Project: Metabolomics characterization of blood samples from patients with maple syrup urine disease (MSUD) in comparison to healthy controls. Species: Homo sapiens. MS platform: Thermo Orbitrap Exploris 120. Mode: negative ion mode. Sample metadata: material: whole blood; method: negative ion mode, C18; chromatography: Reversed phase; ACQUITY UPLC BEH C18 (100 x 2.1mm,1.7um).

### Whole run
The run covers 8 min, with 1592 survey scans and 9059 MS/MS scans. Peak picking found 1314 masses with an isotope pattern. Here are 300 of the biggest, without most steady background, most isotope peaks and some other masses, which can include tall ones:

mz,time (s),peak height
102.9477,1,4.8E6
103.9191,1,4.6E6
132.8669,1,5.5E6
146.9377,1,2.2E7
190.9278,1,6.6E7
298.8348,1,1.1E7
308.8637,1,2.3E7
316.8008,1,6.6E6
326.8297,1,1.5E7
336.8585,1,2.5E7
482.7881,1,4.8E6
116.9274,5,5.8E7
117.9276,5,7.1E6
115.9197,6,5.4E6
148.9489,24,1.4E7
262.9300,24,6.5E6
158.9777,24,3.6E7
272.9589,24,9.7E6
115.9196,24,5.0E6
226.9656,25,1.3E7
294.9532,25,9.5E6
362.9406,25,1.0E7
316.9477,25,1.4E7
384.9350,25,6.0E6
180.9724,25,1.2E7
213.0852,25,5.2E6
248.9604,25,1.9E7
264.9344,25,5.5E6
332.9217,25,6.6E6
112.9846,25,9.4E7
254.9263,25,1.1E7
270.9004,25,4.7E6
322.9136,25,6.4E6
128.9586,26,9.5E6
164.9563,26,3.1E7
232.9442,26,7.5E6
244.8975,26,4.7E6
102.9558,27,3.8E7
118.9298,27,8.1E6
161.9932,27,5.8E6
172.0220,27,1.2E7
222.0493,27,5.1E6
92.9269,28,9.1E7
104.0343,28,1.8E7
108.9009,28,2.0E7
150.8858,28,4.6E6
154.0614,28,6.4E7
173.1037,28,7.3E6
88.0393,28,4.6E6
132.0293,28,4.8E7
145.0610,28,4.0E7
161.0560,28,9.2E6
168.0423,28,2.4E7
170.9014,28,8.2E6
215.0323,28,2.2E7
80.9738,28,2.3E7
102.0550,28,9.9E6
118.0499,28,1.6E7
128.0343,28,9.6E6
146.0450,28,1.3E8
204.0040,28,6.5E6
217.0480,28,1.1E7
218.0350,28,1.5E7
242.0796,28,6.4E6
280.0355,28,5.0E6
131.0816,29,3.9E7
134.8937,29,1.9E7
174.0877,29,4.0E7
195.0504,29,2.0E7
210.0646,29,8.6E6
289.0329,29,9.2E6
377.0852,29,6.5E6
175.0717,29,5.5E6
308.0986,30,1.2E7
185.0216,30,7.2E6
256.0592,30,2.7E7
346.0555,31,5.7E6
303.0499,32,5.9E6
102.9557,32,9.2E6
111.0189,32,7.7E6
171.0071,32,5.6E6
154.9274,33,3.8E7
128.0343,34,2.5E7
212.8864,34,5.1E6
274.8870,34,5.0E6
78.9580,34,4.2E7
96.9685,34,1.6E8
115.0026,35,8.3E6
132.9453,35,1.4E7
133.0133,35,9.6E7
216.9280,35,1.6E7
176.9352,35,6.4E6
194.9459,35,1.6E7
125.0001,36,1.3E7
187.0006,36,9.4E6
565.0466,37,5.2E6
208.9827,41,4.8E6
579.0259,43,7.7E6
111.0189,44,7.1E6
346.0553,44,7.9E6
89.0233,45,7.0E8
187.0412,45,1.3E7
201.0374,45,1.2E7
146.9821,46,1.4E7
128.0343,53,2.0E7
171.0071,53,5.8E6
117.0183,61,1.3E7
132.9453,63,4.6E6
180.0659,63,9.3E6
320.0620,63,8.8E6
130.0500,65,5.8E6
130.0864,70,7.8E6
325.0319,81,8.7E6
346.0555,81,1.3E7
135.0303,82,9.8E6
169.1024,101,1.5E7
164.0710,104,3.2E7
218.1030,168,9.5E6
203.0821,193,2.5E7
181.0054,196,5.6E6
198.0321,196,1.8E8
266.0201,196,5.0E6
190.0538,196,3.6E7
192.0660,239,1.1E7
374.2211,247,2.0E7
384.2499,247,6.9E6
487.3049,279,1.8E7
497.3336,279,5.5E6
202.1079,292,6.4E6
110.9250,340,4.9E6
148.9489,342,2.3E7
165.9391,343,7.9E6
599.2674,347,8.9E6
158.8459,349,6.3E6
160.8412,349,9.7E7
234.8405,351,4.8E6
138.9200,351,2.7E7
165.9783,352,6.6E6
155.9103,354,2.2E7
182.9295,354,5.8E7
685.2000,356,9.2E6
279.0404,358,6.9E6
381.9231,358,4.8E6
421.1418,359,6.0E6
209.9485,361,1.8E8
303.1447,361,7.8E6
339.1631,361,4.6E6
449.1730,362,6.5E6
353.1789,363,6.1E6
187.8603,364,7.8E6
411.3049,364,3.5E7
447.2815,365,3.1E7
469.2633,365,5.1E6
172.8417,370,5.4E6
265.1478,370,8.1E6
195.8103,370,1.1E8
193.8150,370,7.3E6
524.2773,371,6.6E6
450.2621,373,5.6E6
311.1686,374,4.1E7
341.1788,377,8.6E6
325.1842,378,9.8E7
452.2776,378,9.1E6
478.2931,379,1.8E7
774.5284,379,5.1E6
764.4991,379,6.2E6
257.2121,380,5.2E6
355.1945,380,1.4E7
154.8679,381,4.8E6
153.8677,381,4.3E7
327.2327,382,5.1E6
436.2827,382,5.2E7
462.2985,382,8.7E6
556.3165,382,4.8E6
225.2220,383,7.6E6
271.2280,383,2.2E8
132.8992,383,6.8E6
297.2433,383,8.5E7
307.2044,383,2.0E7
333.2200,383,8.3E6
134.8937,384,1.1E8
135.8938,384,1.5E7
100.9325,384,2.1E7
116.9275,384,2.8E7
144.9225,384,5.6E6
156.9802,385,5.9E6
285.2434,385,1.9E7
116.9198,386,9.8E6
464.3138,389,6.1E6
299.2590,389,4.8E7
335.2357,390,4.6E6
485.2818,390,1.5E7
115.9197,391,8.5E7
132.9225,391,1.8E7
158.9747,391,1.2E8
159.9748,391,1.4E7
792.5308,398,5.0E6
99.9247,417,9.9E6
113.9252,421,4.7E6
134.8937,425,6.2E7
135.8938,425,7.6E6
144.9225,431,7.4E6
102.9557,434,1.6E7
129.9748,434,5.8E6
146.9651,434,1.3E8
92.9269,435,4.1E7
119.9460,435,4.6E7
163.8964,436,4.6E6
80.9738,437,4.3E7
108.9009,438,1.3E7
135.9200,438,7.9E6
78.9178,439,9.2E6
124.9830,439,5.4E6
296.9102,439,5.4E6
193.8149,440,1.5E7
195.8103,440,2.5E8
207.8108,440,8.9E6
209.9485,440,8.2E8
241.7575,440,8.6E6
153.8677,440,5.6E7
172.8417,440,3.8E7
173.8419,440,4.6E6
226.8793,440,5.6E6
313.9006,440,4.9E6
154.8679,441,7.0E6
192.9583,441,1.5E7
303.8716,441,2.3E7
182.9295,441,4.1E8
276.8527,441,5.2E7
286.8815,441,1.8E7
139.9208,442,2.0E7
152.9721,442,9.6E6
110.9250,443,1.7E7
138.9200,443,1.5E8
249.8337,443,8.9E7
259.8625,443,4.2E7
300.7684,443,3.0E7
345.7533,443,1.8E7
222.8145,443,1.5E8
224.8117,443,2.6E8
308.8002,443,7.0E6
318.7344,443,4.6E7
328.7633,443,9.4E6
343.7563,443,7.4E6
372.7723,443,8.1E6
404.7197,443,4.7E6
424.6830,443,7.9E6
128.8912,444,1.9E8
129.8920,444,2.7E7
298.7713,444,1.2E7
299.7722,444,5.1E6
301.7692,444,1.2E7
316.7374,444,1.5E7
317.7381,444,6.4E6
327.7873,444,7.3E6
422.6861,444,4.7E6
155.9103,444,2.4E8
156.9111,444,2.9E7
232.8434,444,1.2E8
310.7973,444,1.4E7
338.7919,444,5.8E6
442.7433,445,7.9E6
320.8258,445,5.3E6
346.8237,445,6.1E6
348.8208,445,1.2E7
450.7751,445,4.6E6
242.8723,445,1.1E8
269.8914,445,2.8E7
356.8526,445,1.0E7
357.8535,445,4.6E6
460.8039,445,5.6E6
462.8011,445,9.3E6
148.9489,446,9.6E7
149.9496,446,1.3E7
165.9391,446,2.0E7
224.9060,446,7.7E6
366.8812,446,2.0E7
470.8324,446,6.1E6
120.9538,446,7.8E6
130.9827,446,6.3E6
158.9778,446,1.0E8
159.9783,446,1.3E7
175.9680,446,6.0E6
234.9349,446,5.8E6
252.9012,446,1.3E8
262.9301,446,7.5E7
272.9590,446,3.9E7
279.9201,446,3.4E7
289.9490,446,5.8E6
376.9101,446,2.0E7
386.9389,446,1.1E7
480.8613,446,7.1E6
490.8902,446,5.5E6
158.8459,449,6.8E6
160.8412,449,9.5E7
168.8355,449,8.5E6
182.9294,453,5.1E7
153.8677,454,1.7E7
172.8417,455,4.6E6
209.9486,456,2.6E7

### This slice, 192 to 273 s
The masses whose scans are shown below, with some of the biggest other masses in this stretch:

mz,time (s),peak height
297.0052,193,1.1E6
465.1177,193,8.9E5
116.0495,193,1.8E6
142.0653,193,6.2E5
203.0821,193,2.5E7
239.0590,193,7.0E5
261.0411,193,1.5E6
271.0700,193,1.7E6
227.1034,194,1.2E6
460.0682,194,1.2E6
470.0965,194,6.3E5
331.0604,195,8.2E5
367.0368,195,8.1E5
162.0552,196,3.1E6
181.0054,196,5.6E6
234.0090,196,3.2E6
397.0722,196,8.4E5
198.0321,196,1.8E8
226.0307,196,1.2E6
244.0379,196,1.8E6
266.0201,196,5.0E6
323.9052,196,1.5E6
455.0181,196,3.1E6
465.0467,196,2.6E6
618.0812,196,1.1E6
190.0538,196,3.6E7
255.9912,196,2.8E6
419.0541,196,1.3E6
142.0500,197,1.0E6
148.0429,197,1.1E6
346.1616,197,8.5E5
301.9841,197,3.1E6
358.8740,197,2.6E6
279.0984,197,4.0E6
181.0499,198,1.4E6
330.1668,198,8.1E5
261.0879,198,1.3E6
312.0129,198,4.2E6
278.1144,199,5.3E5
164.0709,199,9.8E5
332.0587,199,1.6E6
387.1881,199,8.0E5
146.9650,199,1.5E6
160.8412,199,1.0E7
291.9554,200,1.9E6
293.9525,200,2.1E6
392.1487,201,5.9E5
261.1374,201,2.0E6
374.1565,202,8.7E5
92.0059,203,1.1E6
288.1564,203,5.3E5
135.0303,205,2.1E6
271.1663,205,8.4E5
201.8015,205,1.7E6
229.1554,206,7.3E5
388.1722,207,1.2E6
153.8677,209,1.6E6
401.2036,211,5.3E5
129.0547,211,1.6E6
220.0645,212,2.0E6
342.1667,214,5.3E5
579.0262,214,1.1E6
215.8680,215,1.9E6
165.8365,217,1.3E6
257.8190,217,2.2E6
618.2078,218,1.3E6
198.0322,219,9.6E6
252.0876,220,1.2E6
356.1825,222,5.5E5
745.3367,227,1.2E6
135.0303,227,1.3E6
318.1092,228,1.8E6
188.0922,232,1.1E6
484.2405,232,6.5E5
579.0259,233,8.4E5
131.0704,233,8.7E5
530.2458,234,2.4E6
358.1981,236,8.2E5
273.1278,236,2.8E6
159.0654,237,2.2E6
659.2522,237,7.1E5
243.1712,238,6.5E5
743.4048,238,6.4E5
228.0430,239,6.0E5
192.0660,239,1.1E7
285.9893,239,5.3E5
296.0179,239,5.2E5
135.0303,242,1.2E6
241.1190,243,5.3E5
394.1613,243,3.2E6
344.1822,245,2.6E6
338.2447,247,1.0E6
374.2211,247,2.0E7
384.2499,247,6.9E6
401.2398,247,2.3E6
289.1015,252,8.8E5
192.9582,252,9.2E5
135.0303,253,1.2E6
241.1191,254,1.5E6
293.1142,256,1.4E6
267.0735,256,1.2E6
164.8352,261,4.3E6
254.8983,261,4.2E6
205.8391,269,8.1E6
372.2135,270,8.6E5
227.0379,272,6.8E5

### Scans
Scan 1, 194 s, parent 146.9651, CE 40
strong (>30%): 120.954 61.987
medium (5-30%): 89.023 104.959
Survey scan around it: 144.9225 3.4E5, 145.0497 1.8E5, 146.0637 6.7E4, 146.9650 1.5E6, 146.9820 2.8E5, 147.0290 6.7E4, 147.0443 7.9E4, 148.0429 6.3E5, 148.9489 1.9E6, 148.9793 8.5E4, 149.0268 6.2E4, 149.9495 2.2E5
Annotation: Reads as inorganic or metal-containing ion.

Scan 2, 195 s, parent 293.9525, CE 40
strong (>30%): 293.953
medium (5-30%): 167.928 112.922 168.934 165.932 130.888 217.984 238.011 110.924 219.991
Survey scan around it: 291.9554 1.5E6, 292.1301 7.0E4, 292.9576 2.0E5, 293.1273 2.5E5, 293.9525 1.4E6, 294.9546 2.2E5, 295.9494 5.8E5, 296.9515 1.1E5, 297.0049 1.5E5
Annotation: Reads as inorganic or metal-containing ion.

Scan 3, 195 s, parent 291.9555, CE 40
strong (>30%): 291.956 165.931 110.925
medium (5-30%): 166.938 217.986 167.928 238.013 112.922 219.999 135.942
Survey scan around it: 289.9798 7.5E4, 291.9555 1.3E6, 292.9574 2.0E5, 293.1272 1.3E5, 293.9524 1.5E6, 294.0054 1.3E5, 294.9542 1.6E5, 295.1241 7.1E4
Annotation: Reads as inorganic or metal-containing ion.

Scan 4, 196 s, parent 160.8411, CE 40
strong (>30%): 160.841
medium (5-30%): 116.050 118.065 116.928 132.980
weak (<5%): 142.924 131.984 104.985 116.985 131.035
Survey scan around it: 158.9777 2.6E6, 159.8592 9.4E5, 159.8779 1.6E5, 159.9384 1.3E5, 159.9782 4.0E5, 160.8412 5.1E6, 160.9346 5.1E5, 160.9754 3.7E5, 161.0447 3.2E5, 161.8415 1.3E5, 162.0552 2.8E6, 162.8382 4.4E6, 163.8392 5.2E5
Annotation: Reads as inorganic or metal-containing ion.

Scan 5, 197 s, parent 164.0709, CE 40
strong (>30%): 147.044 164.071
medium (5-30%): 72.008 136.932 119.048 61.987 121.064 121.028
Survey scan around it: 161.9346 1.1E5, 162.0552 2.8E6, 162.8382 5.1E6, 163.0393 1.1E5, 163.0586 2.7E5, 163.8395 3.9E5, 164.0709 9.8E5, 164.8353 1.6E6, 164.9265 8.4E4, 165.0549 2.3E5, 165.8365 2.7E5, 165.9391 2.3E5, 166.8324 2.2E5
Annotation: Ion formula C9H10NO2-; adduct and structure open. Likely class: Carboxylic acids and derivatives.

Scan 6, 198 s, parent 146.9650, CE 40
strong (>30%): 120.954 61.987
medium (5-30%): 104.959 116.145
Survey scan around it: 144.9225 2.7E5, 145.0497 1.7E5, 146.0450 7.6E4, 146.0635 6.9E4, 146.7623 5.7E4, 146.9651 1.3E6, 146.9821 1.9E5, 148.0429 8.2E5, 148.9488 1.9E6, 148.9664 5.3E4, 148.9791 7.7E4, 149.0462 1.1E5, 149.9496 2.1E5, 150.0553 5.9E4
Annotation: Reads as inorganic or metal-containing ion.

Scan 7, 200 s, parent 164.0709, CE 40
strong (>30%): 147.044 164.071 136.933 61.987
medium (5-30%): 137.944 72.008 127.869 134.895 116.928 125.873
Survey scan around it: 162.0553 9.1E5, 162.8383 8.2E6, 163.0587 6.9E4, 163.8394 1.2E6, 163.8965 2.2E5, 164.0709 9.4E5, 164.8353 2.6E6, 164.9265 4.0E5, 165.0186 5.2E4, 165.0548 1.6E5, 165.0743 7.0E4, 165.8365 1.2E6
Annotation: Ion formula C9H10NO2-; adduct and structure open. Likely class: Carboxylic acids and derivatives.

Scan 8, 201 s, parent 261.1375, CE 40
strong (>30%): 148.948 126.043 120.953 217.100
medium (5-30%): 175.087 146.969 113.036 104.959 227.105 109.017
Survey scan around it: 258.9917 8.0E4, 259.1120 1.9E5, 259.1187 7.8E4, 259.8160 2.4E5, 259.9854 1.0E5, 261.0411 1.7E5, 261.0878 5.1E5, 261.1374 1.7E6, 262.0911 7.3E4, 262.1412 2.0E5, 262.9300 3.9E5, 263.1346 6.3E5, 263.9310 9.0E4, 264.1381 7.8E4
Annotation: Reads as inorganic or metal-containing ion. This scan alone may not settle the call.

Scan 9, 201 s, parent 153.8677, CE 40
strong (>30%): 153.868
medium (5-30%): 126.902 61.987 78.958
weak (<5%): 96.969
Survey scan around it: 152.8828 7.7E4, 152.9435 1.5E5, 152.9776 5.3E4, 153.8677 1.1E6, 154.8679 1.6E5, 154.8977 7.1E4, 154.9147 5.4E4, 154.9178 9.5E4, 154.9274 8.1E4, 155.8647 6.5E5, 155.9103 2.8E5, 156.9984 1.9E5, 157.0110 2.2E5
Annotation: Reads as inorganic or metal-containing ion.

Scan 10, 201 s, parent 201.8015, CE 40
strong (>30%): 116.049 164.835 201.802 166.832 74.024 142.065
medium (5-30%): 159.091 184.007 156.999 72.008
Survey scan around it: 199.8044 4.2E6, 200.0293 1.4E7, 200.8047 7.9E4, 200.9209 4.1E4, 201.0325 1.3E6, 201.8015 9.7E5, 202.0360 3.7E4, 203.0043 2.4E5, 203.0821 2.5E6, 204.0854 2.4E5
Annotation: No confident formula. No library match. The spectrum may be mixed.

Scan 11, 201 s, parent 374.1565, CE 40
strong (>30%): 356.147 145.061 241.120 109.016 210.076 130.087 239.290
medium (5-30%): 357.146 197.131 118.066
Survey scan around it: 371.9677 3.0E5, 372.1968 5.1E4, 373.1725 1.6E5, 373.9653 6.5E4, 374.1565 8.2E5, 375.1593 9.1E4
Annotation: Ion formula C15H24N3O8-; adduct and structure open.

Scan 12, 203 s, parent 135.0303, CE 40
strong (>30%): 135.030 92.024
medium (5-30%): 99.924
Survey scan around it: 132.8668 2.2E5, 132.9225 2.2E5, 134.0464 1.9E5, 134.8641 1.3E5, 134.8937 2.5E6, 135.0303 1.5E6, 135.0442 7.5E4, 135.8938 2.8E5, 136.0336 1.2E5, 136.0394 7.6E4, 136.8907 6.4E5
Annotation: Ion formula C5H3N4O-; adduct and structure open.

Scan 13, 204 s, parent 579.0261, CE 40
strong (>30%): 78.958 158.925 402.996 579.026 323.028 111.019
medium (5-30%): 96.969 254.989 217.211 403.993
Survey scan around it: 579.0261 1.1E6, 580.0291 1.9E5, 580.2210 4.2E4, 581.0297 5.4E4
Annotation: [M-H]-, C15H22N2O18P2, O=C(O)C1OC(OP(=O)(O)OP(=O)(O)OCC2OC(n3ccc(=O)[nH]c3=O)C(O)C2O)C(O)C(O)C1O, Uridine 5'-diphosphoglucuronic acid [level 2] No standard was run, so an isomer is possible. Belongs to Nucleosides, nucleotides, and analogues / Pyrimidine nucleotides.

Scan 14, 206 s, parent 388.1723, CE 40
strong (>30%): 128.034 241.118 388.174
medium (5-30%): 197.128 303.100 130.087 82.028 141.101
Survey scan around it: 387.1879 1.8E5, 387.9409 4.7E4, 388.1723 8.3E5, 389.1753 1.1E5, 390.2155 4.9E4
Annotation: Ranked ion formulas (unconfirmed): C16H26N3O8-, score 0.69. Top candidate: [M-H]- of C16H27N3O8. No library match.

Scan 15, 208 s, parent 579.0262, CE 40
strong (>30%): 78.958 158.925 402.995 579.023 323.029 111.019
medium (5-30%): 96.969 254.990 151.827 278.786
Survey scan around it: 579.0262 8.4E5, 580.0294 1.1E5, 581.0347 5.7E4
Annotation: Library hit: Uridine 5'-diphosphoglucuronic acid; C15H22N2O18P2; [M-H]-; OC1C(C(=O)O)OC(OP(=O)(O)OP(=O)(O)OCC2OC(n3ccc(=O)[nH]c3=O)C(O)C2O)C(O)C1O. No standard was run, so an isomer is possible. Class: Pyrimidine nucleotides.

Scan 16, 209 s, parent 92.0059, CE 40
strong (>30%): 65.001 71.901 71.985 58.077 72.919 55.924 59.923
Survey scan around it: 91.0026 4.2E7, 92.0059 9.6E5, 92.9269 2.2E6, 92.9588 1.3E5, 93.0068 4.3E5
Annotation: Reads as inorganic or metal-containing ion.

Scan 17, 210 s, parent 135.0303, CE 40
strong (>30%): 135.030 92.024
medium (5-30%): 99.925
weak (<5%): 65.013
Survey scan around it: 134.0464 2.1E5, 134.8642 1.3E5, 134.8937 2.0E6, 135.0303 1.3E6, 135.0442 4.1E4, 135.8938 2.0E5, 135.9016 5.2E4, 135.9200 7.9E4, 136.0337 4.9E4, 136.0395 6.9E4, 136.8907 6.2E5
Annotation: Ion formula C5H3N4O-; adduct and structure open.

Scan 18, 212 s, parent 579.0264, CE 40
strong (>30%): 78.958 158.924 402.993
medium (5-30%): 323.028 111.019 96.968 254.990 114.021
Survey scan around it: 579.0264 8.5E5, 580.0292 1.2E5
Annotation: Putatively Uridine 5'-diphosphoglucuronic acid (C15H22N2O18P2, [M-H]-): O=C(O)C1OC(OP(=O)(O)OP(=O)(O)OCC2OC(n3ccc(=O)[nH]c3=O)C(O)C2O)C(O)C(O)C1O Regioisomers cannot be ruled out by MS2. Compound class: Nucleosides, nucleotides, and analogues / Pyrimidine nucleotides.

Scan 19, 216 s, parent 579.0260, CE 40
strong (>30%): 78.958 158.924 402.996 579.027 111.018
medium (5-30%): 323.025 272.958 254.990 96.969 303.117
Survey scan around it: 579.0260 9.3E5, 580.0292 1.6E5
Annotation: Level 2: Uridine 5'-diphosphoglucuronic acid | C15H22N2O18P2 | [M-H]- | O=C(O)C1OC(OP(=O)(O)OP(=O)(O)OCC2OC(n3ccc(=O)[nH]c3=O)C(O)C2O)C(O)C(O)C1O A positional isomer or stereoisomer could give the same spectrum. Compound class: Pyrimidine nucleotides.

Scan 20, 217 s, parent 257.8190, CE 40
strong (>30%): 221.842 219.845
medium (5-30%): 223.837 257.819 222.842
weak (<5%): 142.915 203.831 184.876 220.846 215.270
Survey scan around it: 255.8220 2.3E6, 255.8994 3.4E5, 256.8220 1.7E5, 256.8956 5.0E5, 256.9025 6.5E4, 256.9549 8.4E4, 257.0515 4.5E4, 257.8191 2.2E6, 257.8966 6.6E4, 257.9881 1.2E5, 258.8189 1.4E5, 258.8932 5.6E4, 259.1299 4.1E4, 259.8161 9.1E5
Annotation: Reads as inorganic or metal-containing ion.

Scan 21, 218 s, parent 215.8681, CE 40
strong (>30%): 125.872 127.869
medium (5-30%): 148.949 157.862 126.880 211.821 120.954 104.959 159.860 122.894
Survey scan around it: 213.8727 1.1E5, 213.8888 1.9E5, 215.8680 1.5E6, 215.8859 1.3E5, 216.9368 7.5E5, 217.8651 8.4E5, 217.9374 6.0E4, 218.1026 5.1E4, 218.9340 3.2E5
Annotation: Reads as inorganic or metal-containing ion.

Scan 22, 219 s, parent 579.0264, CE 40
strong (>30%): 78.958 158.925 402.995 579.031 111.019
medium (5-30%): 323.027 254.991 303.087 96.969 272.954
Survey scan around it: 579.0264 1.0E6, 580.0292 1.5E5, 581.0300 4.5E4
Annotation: [M-H]- of Uridine 5'-diphosphoglucuronic acid (C15H22N2O18P2); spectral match. C1(n2ccc(=O)[nH]c2=O)OC(COP(=O)(O)OP(=O)(O)OC2OC(C(=O)O)C(O)C(O)C2O)C(O)C1O No standard was run, so an isomer is possible. (Pyrimidine nucleotides)

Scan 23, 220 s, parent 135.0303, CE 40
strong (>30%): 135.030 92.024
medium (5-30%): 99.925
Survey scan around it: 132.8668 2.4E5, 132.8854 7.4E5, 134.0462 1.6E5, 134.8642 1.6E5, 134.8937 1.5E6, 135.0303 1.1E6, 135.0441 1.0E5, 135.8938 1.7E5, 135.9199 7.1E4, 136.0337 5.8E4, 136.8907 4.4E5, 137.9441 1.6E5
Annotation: Ion formula C5H3N4O-; adduct and structure open.

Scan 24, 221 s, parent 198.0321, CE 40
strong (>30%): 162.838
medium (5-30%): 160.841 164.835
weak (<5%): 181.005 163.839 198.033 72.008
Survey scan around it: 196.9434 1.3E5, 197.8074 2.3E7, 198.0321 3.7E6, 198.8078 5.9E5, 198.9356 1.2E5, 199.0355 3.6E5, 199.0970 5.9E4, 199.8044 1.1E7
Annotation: Reads as inorganic or metal-containing ion. The spectrum may be mixed.

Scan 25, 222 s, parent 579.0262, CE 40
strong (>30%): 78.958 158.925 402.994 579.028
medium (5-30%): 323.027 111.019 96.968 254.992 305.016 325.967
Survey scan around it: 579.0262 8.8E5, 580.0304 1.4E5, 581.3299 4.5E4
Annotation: Putatively Uridine 5'-diphosphoglucuronic acid (C15H22N2O18P2, [M-H]-): O=C(O)C1OC(OP(=O)(O)OP(=O)(O)OCC2OC(n3ccc(=O)[nH]c3=O)C(O)C2O)C(O)C(O)C1O Stereochemistry is not determined. Compound class: Nucleosides, nucleotides, and analogues > Pyrimidine nucleotides.

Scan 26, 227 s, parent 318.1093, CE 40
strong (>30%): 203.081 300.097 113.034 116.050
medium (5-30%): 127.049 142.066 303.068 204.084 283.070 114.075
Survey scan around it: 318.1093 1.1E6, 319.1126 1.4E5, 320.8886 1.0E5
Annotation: Losses from the precursor: H2O to 300.097, H2O + NH3 to 283.070. [M-H]- of C15H17N3O5; probably aspartyltryptophan, NC(CC(=O)O)C(=O)NC(Cc1c[nH]c2ccccc12)C(=O)O or a near isomer. Likely class: Carboxylic acids and derivatives.

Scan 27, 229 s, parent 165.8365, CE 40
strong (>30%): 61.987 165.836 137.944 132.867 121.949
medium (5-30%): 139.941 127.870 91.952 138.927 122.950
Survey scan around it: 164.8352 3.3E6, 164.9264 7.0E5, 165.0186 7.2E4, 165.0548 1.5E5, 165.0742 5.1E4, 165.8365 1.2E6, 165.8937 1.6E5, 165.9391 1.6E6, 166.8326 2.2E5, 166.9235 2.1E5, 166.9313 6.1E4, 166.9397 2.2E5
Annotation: Reads as inorganic or metal-containing ion. The spectrum may be mixed.

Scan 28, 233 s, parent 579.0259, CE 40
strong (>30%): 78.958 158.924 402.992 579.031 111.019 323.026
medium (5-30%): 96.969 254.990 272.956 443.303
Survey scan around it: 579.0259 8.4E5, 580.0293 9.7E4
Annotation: C15H22N2O18P2, seen as [M-H]-. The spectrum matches Uridine 5'-diphosphoglucuronic acid, O=C(O)C1OC(OP(=O)(O)OP(=O)(O)OCC2OC(n3ccc(=O)[nH]c3=O)C(O)C2O)C(O)C(O)C1O (MSI level 2). No standard was run, so an isomer is possible. (Nucleosides, nucleotides, and analogues > Pyrimidine nucleotides)

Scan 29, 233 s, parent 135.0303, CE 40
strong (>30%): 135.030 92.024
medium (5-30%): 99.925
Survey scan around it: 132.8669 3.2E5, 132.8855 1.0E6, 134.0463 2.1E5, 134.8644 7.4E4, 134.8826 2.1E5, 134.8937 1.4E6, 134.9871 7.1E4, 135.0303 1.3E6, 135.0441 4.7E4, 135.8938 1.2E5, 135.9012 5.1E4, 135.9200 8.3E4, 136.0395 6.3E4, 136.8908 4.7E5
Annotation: Ion formula C5H3N4O-; adduct and structure open.

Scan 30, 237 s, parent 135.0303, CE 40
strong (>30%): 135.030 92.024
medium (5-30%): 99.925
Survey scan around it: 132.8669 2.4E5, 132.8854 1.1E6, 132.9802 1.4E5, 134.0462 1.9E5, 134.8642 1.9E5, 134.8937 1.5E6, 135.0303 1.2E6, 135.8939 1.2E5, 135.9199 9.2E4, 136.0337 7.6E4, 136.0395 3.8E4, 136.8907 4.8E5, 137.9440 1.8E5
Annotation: Ion formula C5H3N4O-; adduct and structure open.

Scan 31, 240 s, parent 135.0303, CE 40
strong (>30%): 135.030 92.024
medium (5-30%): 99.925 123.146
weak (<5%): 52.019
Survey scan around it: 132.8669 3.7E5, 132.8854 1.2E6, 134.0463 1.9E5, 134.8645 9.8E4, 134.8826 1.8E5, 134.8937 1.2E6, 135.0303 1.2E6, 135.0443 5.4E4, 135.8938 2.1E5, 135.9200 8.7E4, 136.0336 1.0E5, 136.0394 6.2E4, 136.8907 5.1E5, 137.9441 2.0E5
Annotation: Ion formula C5H3N4O-; adduct and structure open.

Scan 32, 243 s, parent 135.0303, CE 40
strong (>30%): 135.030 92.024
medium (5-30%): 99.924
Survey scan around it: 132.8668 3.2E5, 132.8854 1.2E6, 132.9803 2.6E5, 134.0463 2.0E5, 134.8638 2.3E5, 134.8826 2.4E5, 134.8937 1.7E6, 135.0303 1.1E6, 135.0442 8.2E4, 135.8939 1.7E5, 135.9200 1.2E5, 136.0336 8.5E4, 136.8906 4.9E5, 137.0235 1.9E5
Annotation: Ion formula C5H3N4O-; adduct and structure open.

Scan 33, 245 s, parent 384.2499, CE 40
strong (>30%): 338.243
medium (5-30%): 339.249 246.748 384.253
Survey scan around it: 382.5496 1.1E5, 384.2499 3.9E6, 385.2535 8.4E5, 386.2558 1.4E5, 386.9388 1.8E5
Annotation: Ion formula C19H34N3O5-; adduct and structure open.

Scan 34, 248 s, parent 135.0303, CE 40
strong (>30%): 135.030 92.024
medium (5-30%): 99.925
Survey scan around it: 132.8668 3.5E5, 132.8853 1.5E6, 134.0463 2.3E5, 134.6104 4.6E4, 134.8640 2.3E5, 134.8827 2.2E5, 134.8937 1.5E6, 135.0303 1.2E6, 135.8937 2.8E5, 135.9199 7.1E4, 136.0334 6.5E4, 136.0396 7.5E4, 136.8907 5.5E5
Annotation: Ion formula C5H3N4O-; adduct and structure open.

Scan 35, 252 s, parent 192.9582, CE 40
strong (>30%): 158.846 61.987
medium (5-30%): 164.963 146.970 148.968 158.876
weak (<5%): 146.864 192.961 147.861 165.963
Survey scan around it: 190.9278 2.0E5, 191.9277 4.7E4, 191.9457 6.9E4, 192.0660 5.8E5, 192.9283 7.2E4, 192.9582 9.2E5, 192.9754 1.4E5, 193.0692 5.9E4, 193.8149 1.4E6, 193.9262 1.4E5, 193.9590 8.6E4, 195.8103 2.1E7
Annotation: Reads as inorganic or metal-containing ion.

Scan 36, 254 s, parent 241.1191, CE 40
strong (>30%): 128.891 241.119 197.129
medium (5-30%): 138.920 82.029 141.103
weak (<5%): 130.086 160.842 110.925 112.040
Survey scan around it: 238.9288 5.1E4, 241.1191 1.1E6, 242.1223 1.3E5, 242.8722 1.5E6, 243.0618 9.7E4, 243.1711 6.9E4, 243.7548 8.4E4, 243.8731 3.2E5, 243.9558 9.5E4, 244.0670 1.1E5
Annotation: Losses from the precursor: CO2 to 197.129. Likely formula C11H18N2O4 ([M-H]-, ion C11H17N2O4-). Some main peaks are unassigned, so the spectrum may be mixed.

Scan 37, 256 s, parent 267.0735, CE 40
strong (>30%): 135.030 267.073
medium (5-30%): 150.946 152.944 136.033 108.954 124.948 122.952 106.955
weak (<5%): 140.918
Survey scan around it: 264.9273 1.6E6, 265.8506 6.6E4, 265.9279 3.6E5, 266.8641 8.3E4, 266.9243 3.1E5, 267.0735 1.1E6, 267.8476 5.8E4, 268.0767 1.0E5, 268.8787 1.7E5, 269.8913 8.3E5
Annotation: Losses from the precursor: C5H8O4 to 135.030. [M-H]- of C10H12N4O5, probably Inosine, O=c1nc[nH]c2c1ncn2C1OC(CO)C(O)C1O. Likely class: Purine nucleosides.
Ranked candidates for C10H12N4O5 [M-H]-:
- Inosine, O=c1nc[nH]c2c1ncn2C1OC(CO)C(O)C1O 77%
- not listed 23%

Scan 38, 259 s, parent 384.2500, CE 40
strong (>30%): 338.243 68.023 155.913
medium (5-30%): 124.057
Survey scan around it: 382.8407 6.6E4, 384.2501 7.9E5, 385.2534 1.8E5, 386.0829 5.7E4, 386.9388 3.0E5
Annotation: Ion formula C19H34N3O5-; adduct and structure open.

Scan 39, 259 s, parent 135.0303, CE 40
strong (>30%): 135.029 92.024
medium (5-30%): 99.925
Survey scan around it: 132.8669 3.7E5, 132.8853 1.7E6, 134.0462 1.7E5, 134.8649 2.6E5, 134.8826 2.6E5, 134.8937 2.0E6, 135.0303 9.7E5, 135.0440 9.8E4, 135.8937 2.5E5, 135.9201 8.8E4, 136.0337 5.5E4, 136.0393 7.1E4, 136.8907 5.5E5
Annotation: Ion formula C5H3N4O-; adduct and structure open.

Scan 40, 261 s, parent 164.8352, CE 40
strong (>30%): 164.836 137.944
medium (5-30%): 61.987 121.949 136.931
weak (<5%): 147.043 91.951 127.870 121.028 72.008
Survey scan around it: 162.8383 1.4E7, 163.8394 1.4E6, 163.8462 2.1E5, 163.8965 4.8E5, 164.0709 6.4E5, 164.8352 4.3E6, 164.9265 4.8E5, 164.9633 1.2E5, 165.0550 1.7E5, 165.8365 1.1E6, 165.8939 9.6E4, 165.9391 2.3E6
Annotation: Reads as inorganic or metal-containing ion.

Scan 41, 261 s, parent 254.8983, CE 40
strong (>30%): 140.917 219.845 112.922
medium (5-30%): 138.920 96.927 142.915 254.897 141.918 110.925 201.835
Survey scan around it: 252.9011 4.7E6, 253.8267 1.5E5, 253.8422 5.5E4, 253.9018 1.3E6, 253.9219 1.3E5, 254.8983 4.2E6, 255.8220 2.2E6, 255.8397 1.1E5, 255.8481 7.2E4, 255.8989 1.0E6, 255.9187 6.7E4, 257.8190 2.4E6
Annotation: Reads as inorganic or metal-containing ion.

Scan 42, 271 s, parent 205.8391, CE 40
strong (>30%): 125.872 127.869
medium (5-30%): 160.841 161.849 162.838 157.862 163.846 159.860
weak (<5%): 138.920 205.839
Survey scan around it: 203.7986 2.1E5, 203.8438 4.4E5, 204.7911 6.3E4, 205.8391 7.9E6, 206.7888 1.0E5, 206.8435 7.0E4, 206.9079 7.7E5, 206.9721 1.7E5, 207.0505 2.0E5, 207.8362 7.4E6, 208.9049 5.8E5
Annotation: Reads as inorganic or metal-containing ion.

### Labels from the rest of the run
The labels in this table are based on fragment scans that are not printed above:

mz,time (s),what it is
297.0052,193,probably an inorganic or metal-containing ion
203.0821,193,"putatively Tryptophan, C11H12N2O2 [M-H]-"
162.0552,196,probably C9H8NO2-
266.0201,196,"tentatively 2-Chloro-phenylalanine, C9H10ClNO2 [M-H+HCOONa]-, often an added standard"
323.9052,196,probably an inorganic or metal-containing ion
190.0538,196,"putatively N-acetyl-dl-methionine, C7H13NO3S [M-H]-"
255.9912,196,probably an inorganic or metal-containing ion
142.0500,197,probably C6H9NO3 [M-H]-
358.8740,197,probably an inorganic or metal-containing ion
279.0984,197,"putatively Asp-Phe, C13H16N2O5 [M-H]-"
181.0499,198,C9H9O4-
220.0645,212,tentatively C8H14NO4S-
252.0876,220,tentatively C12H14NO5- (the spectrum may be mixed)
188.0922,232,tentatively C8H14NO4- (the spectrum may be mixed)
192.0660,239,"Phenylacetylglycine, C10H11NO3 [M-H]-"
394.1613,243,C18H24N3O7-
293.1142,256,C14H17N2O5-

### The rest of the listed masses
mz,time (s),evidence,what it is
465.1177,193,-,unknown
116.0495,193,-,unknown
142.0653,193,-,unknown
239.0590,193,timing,probably [M+Cl]- of the molecule that gives 203.0821 (putatively Tryptophan)
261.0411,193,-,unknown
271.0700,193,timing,probably [M-H+HCOONa]- of the molecule that gives 203.0821 (putatively Tryptophan)
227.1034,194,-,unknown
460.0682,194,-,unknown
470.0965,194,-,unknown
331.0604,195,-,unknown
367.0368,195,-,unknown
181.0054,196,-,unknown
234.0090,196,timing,"probably [M+Cl]- of the molecule that gives 266.0201 (tentatively 2-Chloro-phenylalanine), often an added standard"
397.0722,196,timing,"probably [2M-H]- of the molecule that gives 266.0201 (tentatively 2-Chloro-phenylalanine), often an added standard"
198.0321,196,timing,"probably [M-H]- of the molecule that gives 266.0201 (tentatively 2-Chloro-phenylalanine), often an added standard"
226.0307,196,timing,probably [M+Cl]- of the molecule that gives 190.0538 (putatively N-acetyl-dl-methionine)
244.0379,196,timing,"probably [M+HCOO]- of the molecule that gives 266.0201 (tentatively 2-Chloro-phenylalanine), often an added standard"
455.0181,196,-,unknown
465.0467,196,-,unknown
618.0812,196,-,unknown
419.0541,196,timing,"probably [2M+Na-2H]- of the molecule that gives 266.0201 (tentatively 2-Chloro-phenylalanine), often an added standard"
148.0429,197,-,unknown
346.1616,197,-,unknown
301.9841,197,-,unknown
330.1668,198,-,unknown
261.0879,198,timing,probably [M-H-H2O]- of the molecule that gives 279.0984 (putatively Asp-Phe)
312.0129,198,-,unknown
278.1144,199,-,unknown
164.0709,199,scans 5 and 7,C9H10NO2-
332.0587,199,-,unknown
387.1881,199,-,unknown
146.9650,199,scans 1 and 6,probably an inorganic or metal-containing ion
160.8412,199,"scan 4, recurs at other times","probably an inorganic or metal-containing ion (perhaps background, or a peak's tail)"
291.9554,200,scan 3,probably an inorganic or metal-containing ion
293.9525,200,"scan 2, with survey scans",probably an isotope peak of 291.9554
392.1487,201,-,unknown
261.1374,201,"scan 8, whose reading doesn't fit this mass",unknown
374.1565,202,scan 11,C15H24N3O8-
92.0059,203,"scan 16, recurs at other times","probably an inorganic or metal-containing ion (perhaps background, or a peak's tail)"
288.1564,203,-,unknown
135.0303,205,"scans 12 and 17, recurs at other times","C5H3N4O- (perhaps background, or a peak's tail)"
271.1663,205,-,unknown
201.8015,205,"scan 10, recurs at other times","unknown (perhaps background, or a peak's tail)"
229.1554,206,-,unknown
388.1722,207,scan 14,unknown
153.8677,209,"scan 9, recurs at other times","probably an inorganic or metal-containing ion (perhaps background, or a peak's tail)"
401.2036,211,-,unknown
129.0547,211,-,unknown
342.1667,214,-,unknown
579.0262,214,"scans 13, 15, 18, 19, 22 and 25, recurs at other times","putatively Uridine 5'-diphosphoglucuronic acid or an isomer, C15H22N2O18P2 [M-H]- (perhaps background, or a peak's tail)"
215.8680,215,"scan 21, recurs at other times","probably an inorganic or metal-containing ion (perhaps background, or a peak's tail)"
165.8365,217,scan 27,probably an inorganic or metal-containing ion
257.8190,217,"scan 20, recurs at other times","probably an inorganic or metal-containing ion (perhaps background, or a peak's tail)"
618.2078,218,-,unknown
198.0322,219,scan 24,probably an inorganic or metal-containing ion
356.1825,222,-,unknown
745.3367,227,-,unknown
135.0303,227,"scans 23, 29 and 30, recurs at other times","C5H3N4O- (perhaps background, or a peak's tail)"
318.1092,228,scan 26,"likely aspartyltryptophan or an isomer, C15H17N3O5 [M-H]-"
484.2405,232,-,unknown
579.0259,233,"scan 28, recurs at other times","putatively Uridine 5'-diphosphoglucuronic acid or an isomer, C15H22N2O18P2 [M-H]- (perhaps background, or a peak's tail)"
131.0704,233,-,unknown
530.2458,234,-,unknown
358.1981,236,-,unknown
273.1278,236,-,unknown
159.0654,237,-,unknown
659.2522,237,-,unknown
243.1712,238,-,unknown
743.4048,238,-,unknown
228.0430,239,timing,probably [M+Cl]- of the molecule that gives 192.0660 (Phenylacetylglycine)
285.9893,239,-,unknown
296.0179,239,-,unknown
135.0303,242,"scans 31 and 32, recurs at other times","C5H3N4O- (perhaps background, or a peak's tail)"
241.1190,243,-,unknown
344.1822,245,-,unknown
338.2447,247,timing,probably [M-H]- of the molecule that gives 384.2499 (C18H33N3O3)
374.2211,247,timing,probably [M+Cl]- of the molecule that gives 384.2499 (C18H33N3O3)
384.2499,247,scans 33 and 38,"C19H34N3O5-, which with 338.2447, 374.2211 and 401.2398 fits [M+HCOO]- of C18H33N3O3"
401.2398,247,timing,probably [M+NO3]- of the molecule that gives 384.2499 (C18H33N3O3)
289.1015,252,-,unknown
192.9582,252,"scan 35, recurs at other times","probably an inorganic or metal-containing ion (perhaps background, or a peak's tail)"
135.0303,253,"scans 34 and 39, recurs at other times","C5H3N4O- (perhaps background, or a peak's tail)"
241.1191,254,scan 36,probably C11H18N2O4 [M-H]- (the spectrum may be mixed)
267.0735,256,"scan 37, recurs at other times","likely Inosine, C10H12N4O5 [M-H]- (perhaps background, or a peak's tail)"
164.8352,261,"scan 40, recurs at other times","probably an inorganic or metal-containing ion (perhaps background, or a peak's tail)"
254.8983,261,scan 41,probably an inorganic or metal-containing ion
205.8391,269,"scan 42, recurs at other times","probably an inorganic or metal-containing ion (perhaps background, or a peak's tail)"
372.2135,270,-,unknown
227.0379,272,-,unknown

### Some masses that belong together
- At 193 s, 3 masses probably come from one molecule, putatively Tryptophan (C11H12N2O2): 203.0821 [M-H]-, 239.0590 [M+Cl]- and 271.0700 [M-H+HCOONa]-.
- At 196 s, 6 masses probably come from one molecule, tentatively 2-Chloro-phenylalanine (C9H10ClNO2), often an added standard: 266.0201 [M-H+HCOONa]-, 198.0321 [M-H]-, 244.0379 [M+HCOO]-, 234.0090 [M+Cl]-, 397.0722 [2M-H]- and 419.0541 [2M+Na-2H]-.
- At 196 s, 2 masses probably come from one molecule, putatively N-acetyl-dl-methionine (C7H13NO3S): 190.0538 [M-H]- and 226.0307 [M+Cl]-.
- At 197 s, 2 masses probably come from one molecule, putatively Asp-Phe (C13H16N2O5): 279.0984 [M-H]- and 261.0879 [M-H-H2O]-.
- At 239 s, 2 masses probably come from one molecule, Phenylacetylglycine (C10H11NO3): 192.0660 [M-H]- and 228.0430 [M+Cl]-.
- At 247 s, 4 masses probably come from one molecule, C18H33N3O3: 384.2499 [M+HCOO]-, 338.2447 [M-H]-, 374.2211 [M+Cl]- and 401.2398 [M+NO3]-.